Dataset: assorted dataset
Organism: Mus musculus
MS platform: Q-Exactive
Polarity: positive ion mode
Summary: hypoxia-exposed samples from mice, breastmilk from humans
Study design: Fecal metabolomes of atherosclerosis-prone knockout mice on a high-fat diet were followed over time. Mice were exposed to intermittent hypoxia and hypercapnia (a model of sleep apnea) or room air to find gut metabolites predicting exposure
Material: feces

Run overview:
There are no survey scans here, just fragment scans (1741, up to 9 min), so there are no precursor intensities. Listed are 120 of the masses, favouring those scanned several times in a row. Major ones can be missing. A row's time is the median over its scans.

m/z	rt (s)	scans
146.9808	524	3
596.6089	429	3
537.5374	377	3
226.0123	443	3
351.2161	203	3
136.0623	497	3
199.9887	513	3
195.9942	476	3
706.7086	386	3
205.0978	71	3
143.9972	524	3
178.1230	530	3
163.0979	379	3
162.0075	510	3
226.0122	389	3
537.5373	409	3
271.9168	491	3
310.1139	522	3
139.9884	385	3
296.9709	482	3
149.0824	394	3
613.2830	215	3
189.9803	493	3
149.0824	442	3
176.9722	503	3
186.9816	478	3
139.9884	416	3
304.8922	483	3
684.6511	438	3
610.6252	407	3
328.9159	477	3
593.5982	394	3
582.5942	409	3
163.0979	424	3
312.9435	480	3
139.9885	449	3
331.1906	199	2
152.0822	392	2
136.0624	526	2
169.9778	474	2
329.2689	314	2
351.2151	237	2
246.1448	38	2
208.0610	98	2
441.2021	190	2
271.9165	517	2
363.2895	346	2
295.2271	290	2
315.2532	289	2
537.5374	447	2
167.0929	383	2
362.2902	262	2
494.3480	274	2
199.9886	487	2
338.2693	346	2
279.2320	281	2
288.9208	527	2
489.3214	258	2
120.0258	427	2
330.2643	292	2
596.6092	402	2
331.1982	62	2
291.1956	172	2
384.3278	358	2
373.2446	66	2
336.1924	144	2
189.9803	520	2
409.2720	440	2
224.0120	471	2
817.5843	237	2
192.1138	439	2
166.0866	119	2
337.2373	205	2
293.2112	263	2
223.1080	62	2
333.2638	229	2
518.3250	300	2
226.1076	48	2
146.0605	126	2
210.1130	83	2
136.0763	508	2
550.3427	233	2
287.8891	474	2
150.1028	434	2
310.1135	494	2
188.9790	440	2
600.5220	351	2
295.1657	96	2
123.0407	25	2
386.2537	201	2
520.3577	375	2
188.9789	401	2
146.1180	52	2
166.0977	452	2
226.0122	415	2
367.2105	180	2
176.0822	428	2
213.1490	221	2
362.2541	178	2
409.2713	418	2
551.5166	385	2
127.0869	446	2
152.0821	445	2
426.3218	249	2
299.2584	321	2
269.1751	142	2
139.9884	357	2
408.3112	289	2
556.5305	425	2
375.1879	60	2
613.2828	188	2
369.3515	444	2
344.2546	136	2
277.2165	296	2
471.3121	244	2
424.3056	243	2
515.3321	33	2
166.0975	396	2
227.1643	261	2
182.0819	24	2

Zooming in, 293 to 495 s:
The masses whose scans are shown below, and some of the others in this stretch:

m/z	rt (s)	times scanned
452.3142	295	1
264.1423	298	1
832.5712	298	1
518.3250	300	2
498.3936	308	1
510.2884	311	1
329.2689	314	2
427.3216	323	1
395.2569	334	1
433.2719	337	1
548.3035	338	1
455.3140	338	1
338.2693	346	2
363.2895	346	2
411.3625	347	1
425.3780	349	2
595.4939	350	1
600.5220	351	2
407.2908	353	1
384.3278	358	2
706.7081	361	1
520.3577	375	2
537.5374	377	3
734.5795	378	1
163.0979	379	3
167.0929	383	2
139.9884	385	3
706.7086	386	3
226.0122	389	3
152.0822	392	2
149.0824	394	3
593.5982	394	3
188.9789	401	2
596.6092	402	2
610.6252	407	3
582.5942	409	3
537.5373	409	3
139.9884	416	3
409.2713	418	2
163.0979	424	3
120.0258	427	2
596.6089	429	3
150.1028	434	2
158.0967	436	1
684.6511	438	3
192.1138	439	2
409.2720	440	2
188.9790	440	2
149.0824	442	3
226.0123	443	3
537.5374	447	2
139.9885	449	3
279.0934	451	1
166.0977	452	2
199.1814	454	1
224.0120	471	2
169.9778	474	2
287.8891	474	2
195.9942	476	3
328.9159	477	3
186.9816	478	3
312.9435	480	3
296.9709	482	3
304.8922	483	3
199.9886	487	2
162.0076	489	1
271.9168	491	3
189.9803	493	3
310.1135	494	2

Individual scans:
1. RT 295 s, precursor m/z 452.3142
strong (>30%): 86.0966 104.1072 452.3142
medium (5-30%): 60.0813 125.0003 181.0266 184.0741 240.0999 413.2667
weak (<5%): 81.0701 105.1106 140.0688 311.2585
Likely formula C22H46NO6P ([M+H]+, ion C22H47NO6P+). Class: Glycerophospholipids.
Peak formulas, by exact mass: 452.3142 = precursor; 240.0999 = C8H19NO5P+; 184.0741 = C5H15NO4P+; 181.0266 = C5H10O5P+; 125.0003 = C2H6O4P+; 104.1072 = C5H14NO+; 86.0966 = C5H12N+; 60.0813 = C3H10N+

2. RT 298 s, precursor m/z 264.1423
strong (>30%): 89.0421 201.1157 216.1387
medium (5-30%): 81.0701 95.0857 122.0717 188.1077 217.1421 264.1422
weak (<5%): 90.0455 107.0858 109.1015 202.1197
Ion formula probably C15H22NOS+.
Peak formulas, by exact mass: 264.1422 = precursor; 216.1387 = C14H18NO+ (loss of CH4S); 201.1157 = C13H15NO+•; 188.1077 = C12H14NO+ (loss of C3H8S); 95.0857 = C7H11+; 89.0421 = C4H9S+; 81.0701 = C6H9+

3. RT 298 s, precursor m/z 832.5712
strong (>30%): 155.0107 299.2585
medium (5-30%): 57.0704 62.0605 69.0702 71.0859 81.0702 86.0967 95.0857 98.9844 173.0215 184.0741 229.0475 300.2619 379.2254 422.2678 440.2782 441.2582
By mass alone: 95.0857 C7H11+, 86.0967 C5H12N+, 81.0702 C6H9+, 71.0859 C5H11+, 69.0702 C5H9+, 62.0605 C2H8NO+, 57.0704 C4H9+. No formula scored well. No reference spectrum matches.

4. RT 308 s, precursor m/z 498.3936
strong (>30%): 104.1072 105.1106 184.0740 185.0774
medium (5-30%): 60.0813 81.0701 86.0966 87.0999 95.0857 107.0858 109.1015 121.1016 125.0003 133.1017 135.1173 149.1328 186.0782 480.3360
By mass alone: 149.1328 C11H17+, 135.1173 C10H15+, 133.1017 C10H13+, 121.1016 C9H13+, 109.1015 C8H13+, 107.0858 C8H11+, 104.1072 C5H14NO+, 95.0857 C7H11+, 86.0966 C5H12N+, 81.0701 C6H9+, 60.0813 C3H10N+. Possible markers: 104.1072 (choline). No formula scored well. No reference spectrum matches.

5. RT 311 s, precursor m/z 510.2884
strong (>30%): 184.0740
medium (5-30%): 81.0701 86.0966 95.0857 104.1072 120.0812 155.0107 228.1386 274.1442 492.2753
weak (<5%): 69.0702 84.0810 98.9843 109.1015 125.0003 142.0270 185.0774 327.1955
By mass alone: 120.0812 C8H10N+, 104.1072 C5H14NO+, 95.0857 C7H11+, 86.0966 C5H12N+, 81.0701 C6H9+. Possible markers: 104.1072 (choline). No formula scored well. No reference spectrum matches.

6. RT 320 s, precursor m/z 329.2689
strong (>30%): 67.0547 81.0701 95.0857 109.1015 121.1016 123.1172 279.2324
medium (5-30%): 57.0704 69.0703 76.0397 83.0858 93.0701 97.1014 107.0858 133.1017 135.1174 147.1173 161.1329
Likely formula C19H36O4 ([M+H]+, ion C19H37O4+).
Peak formulas, by exact mass: 279.2324 = C18H31O2+; 161.1329 = C12H17+; 147.1173 = C11H15+; 135.1174 = C10H15+; 133.1017 = C10H13+; 123.1172 = C9H15+; 121.1016 = C9H13+; 109.1015 = C8H13+; 107.0858 = C8H11+; 97.1014 = C7H13+; 95.0857 = C7H11+; 93.0701 = C7H9+; 83.0858 = C6H11+; 81.0701 = C6H9+; 69.0703 = C5H9+; 67.0547 = C5H7+; 57.0704 = C4H9+

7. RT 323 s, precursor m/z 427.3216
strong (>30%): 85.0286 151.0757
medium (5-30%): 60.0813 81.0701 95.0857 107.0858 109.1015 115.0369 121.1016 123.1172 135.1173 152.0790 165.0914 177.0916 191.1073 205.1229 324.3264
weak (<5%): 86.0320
Likely formula C28H42O3 ([M+H]+, ion C28H43O3+). Class: Prenol lipids.
Peak formulas, by exact mass: 205.1229 = C13H17O2+; 191.1073 = C12H15O2+; 177.0916 = C11H13O2+; 165.0914 = C10H13O2+; 151.0757 = C9H11O2+; 135.1173 = C10H15+; 123.1172 = C9H15+; 121.1016 = C9H13+; 109.1015 = C8H13+; 107.0858 = C8H11+; 95.0857 = C7H11+; 85.0286 = C4H5O2+; 81.0701 = C6H9+

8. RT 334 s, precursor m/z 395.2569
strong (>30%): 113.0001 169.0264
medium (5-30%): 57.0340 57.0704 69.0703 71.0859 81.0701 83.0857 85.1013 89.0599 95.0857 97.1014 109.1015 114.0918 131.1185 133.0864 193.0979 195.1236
By mass alone: 133.0864 C6H13O3+, 131.1185 C6H15N2O+, 114.0918 C6H12NO+, 109.1015 C8H13+, 97.1014 C7H13+, 95.0857 C7H11+, 89.0599 C4H9O2+, 85.1013 C6H13+, 83.0857 C6H11+, 81.0701 C6H9+, 71.0859 C5H11+, 69.0703 C5H9+, 57.0704 C4H9+, 57.0340 C3H5O+. Possible markers: 89.0599 (polyethylene glycol unit). No formula scored well. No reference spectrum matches.

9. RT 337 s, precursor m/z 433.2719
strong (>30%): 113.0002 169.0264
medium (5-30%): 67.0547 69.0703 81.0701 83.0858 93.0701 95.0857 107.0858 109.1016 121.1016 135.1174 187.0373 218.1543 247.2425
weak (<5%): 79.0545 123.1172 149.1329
Likely formula C22H41O6P ([M+H]+, ion C22H42O6P+).
Candidates, with the chance of each: CCCCCCCCC=CCCCCCCCC(=O)OCC1COP(=O)(OC)O1 as [M+H]+ (0.26); CCCCCC=CCC=CCCCCCCC=COCC(O)COP(=O)(O)OC as [M+H]+ (in silico) (0.09); CCCCCCCCC=CCCCCCCCC(=O)OCC(O)COP(=O)(O)OC as [M+H-H2O]+ (0.03); something else (0.62)
Peak formulas, by exact mass: 247.2425 = C18H31+; 187.0373 = C4H12O6P+; 169.0264 = C4H10O5P+; 149.1329 = C11H17+; 135.1174 = C10H15+; 123.1172 = C9H15+; 121.1016 = C9H13+; 113.0002 = CH6O4P+; 109.1016 = C8H13+; 107.0858 = C8H11+; 95.0857 = C7H11+; 93.0701 = C7H9+; 83.0858 = C6H11+; 81.0701 = C6H9+; 79.0545 = C6H7+; 69.0703 = C5H9+; 67.0547 = C5H7+

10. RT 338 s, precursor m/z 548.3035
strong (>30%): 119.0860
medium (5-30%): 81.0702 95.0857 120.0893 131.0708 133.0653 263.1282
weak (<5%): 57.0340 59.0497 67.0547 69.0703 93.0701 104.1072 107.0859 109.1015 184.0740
By mass alone: 131.0708 C6H11O3+, 119.0860 C9H11+, 95.0857 C7H11+, 81.0702 C6H9+. No formula scored well. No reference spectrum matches.

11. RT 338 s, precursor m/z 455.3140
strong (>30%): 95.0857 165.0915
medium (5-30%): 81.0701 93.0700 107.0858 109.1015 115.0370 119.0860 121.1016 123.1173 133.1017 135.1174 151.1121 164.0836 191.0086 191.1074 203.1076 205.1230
Tentatively 13'-carboxy-alpha-tocotrienol, CC(=CCCC(C)=CCCC1(C)CCc2c(C)c(O)c(C)c(C)c2O1)CCC=C(C)C(=O)O or a related isomer (C29H42O4, [M+H]+). Class: Prenol lipids.
Candidates for C29H42O4 [M+H]+, with the chance of each: 13'-carboxy-alpha-tocotrienol, CC(=CCCC(C)=CCCC1(C)CCc2c(C)c(O)c(C)c(C)c2O1)CCC=C(C)C(=O)O (0.36); CC(=CCCC1(C)CCc2cc(O)c(C)c(C)c2O1)CCC=C(C)CC(C)C=C(C)C(=O)O (0.07); something else (0.57)
Peak formulas, by exact mass: 205.1230 = C13H17O2+; 203.1076 = C13H15O2+; 191.1074 = C12H15O2+; 165.0915 = C10H13O2+; 164.0836 = C10H12O2+•; 151.1121 = C10H15O+; 135.1174 = C10H15+; 133.1017 = C10H13+; 123.1173 = C9H15+; 121.1016 = C9H13+; 119.0860 = C9H11+; 109.1015 = C8H13+; 107.0858 = C8H11+; 95.0857 = C7H11+; 93.0700 = C7H9+; 81.0701 = C6H9+

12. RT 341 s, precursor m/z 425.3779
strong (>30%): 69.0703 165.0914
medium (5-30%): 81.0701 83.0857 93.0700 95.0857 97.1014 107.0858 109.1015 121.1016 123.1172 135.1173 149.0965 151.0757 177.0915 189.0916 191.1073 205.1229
Ion formula probably C30H49O+. Much of the strong signal is not assigned to this ion.

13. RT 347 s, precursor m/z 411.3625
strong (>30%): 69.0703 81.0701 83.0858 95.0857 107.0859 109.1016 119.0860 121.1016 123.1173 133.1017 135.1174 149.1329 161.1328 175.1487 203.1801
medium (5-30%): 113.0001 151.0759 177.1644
By mass alone: 161.1328 C12H17+, 151.0759 C9H11O2+, 149.1329 C11H17+, 135.1174 C10H15+, 133.1017 C10H13+, 123.1173 C9H15+, 121.1016 C9H13+, 119.0860 C9H11+, 109.1016 C8H13+, 107.0859 C8H11+, 95.0857 C7H11+, 83.0858 C6H11+, 81.0701 C6H9+, 69.0703 C5H9+. No formula scored well. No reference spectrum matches.

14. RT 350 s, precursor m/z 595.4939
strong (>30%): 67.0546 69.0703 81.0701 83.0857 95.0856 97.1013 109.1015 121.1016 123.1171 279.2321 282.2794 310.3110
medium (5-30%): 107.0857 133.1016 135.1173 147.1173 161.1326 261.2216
Ion formula probably C36H67O6+.
Peak formulas, by exact mass: 279.2321 = C18H31O2+; 261.2216 = C18H29O+; 161.1326 = C12H17+; 147.1173 = C11H15+; 135.1173 = C10H15+; 133.1016 = C10H13+; 123.1171 = C9H15+; 121.1016 = C9H13+; 109.1015 = C8H13+; 107.0857 = C8H11+; 97.1013 = C7H13+; 95.0856 = C7H11+; 83.0857 = C6H11+; 81.0701 = C6H9+; 69.0703 = C5H9+; 67.0546 = C5H7+

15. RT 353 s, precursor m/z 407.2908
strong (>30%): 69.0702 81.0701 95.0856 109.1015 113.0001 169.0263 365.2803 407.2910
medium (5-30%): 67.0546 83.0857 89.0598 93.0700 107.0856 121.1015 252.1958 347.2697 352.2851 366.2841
Losses from the precursor: C2H2O to 365.2803, C2H4O2 to 347.2697. By mass alone: 121.1015 C9H13+, 109.1015 C8H13+, 107.0856 C8H11+, 95.0856 C7H11+, 93.0700 C7H9+, 89.0598 C4H9O2+, 83.0857 C6H11+, 81.0701 C6H9+, 69.0702 C5H9+, 67.0546 C5H7+. Possible markers: 89.0598 (polyethylene glycol unit). No formula scored well. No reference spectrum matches.

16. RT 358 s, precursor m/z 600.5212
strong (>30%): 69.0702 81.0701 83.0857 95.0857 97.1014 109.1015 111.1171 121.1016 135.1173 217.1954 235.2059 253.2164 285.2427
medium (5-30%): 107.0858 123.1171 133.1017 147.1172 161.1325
Likely formula C35H66O6 ([M+NH4]+, ion C35H70NO6+).
Peak formulas, by exact mass: 285.2427 = C17H33O3+; 253.2164 = C16H29O2+; 235.2059 = C16H27O+; 217.1954 = C16H25+; 161.1325 = C12H17+; 147.1172 = C11H15+; 135.1173 = C10H15+; 133.1017 = C10H13+; 123.1171 = C9H15+; 121.1016 = C9H13+; 111.1171 = C8H15+; 109.1015 = C8H13+; 107.0858 = C8H11+; 97.1014 = C7H13+; 95.0857 = C7H11+; 83.0857 = C6H11+; 81.0701 = C6H9+; 69.0702 = C5H9+

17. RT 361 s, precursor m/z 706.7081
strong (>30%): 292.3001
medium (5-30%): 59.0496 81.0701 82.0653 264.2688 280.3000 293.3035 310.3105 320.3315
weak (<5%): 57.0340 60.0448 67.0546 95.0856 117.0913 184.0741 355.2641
Likely the lipid Cer 46:1;O2 (C46H91NO3, [M+H]+).
Peak formulas, by exact mass: 320.3315 = C22H42N+; 310.3105 = C20H40NO+; 292.3001 = C20H38N+; 280.3000 = C19H38N+; 264.2688 = C18H34N+; 95.0856 = C7H11+; 82.0653 = C5H8N+; 81.0701 = C6H9+; 67.0546 = C5H7+; 59.0496 = C3H7O+; 57.0340 = C3H5O+

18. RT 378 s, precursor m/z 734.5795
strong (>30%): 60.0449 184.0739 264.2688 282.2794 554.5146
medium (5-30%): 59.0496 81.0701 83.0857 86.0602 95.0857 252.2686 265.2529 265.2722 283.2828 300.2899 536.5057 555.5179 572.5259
Losses from the precursor: C6H10O5 to 572.5259. Tentative formulas, best first: C40H80NO10+, score 0.56. Assuming C40H80NO10+: fragments: 572.5259 C34H70NO5+, 554.5146 C34H68NO4+, 536.5057 C34H66NO3+, 300.2899 C18H38NO2+, 282.2794 C18H36NO+, 265.2529 C18H33O+, 264.2688 C18H34N+, 252.2686 C17H34N+, 95.0857 C7H11+, 86.0602 C4H8NO+, 83.0857 C6H11+, 81.0701 C6H9+, 60.0449 C2H6NO+, 59.0496 C3H7O+. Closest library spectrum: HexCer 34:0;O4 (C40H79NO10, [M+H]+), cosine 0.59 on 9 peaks; too weak to name it.

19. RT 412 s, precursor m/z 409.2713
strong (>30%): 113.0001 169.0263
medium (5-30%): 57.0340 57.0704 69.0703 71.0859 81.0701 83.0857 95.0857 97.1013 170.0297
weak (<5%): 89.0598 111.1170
Likely formula C20H41O6P ([M+H]+, ion C20H42O6P+).
Candidates for C20H41O6P [M+H]+, with the chance of each: CCCCCCCCCCCCCCCC1OCC(COP(=O)(O)OC)O1 (in silico) (0.19); something else (0.81)
Peak formulas, by exact mass: 169.0263 = C4H10O5P+; 113.0001 = CH6O4P+; 111.1170 = C8H15+; 97.1013 = C7H13+; 95.0857 = C7H11+; 89.0598 = C4H9O2+; 83.0857 = C6H11+; 81.0701 = C6H9+; 71.0859 = C5H11+; 69.0703 = C5H9+; 57.0704 = C4H9+; 57.0340 = C3H5O+

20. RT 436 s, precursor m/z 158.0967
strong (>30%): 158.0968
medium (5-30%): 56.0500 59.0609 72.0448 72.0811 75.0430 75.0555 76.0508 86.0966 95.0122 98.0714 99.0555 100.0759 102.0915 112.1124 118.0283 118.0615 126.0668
No formula scored well. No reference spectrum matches.

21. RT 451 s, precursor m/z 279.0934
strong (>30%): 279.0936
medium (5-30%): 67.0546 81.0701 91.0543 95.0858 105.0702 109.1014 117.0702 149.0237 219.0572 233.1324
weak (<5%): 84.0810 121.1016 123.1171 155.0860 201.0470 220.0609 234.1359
By mass alone: 91.0543 C7H7+, 67.0546 C5H7+. Possible markers: 91.0543 (benzyl or tropylium). No formula scored well. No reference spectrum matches.

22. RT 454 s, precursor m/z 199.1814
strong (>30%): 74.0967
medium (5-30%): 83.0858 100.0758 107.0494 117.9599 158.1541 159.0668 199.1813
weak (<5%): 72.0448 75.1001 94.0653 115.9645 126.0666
Likely formula C11H22N2O ([M+H]+, ion C11H23N2O+). Class: Organic carbonic acids and derivatives.
Candidates for C11H22N2O [M+H]+, with the chance of each: 3-cyclohexyl-1,1-diethylurea, CCN(CC)C(=O)NC1CCCCC1 (0.36); 1,1-diethyl-3-(1-methylcyclopentyl)urea, CCN(CC)C(=O)NC1(C)CCCC1 (0.04); something else (0.60)
Peak formulas, by exact mass: 199.1813 = precursor; 158.1541 = C9H20NO+ (loss of C2H3N); 107.0494 = C7H7O+; 100.0758 = C5H10NO+ (loss of C6H13N); 83.0858 = C6H11+; 74.0967 = C4H12N+

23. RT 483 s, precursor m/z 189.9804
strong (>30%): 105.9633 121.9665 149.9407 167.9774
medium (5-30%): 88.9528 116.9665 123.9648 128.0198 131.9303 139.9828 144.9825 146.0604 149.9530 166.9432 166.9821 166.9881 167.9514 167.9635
Likely inorganic or metal-containing ion.

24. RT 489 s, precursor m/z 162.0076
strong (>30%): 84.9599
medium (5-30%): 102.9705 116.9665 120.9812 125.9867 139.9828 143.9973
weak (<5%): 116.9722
Likely inorganic or metal-containing ion.

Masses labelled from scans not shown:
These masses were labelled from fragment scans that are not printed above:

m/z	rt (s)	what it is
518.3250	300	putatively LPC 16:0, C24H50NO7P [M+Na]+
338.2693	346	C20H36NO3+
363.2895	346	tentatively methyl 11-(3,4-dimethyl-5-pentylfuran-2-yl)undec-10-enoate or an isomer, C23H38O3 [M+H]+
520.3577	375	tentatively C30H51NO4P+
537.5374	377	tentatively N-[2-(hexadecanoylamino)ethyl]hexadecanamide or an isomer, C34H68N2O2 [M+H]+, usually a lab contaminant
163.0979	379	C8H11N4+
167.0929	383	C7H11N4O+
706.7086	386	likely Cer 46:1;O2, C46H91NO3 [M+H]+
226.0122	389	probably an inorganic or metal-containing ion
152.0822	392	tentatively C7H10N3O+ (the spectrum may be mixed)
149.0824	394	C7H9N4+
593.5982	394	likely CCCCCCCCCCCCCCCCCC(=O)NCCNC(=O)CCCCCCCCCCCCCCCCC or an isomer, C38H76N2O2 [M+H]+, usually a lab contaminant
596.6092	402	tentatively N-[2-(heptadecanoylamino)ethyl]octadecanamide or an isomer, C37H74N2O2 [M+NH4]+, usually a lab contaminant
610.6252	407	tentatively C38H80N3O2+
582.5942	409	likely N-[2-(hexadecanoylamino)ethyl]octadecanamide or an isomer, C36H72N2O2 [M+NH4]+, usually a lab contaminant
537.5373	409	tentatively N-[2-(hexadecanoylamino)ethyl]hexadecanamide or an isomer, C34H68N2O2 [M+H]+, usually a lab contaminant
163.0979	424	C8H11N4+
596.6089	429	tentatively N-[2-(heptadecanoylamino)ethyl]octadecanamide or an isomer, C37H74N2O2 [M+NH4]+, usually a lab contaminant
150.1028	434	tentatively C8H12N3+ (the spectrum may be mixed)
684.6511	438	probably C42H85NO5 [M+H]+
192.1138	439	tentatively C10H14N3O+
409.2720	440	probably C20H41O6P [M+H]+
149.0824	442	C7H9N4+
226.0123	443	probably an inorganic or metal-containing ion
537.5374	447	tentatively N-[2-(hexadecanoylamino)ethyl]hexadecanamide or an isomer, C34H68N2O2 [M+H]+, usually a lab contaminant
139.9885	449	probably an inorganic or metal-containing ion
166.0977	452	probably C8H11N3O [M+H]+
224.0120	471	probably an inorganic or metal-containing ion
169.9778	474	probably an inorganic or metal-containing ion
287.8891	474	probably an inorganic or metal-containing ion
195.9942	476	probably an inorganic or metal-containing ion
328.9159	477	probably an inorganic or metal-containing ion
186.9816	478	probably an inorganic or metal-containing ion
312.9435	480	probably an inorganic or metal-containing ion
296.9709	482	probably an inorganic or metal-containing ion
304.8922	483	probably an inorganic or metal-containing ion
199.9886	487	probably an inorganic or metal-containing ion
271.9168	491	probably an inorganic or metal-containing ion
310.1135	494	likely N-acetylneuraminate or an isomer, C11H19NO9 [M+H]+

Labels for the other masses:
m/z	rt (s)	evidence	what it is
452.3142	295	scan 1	probably C22H46NO6P [M+H]+
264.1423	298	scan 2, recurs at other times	tentatively C15H22NOS+ (perhaps background, or a peak's tail)
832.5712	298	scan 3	unlabelled
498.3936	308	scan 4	unlabelled
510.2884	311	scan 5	unlabelled
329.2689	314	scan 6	probably C19H36O4 [M+H]+
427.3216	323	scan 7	probably C28H42O3 [M+H]+
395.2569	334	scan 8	unlabelled
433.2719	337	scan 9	probably C22H41O6P [M+H]+
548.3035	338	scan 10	unlabelled
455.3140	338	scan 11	tentatively 13'-carboxy-alpha-tocotrienol or an isomer, C29H42O4 [M+H]+
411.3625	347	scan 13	unlabelled
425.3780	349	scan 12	tentatively C30H49O+ (the spectrum may be mixed)
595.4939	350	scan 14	tentatively C36H67O6+
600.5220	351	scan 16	probably C35H66O6 [M+NH4]+
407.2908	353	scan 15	unlabelled
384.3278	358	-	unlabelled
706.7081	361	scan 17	likely Cer 46:1;O2, C46H91NO3 [M+H]+
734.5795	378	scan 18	unlabelled
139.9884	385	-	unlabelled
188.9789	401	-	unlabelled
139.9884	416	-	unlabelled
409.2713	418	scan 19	probably C20H41O6P [M+H]+
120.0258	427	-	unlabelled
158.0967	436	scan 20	unlabelled
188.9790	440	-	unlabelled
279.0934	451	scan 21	unlabelled
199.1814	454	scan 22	probably C11H22N2O [M+H]+
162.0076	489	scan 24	probably an inorganic or metal-containing ion
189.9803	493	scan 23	probably an inorganic or metal-containing ion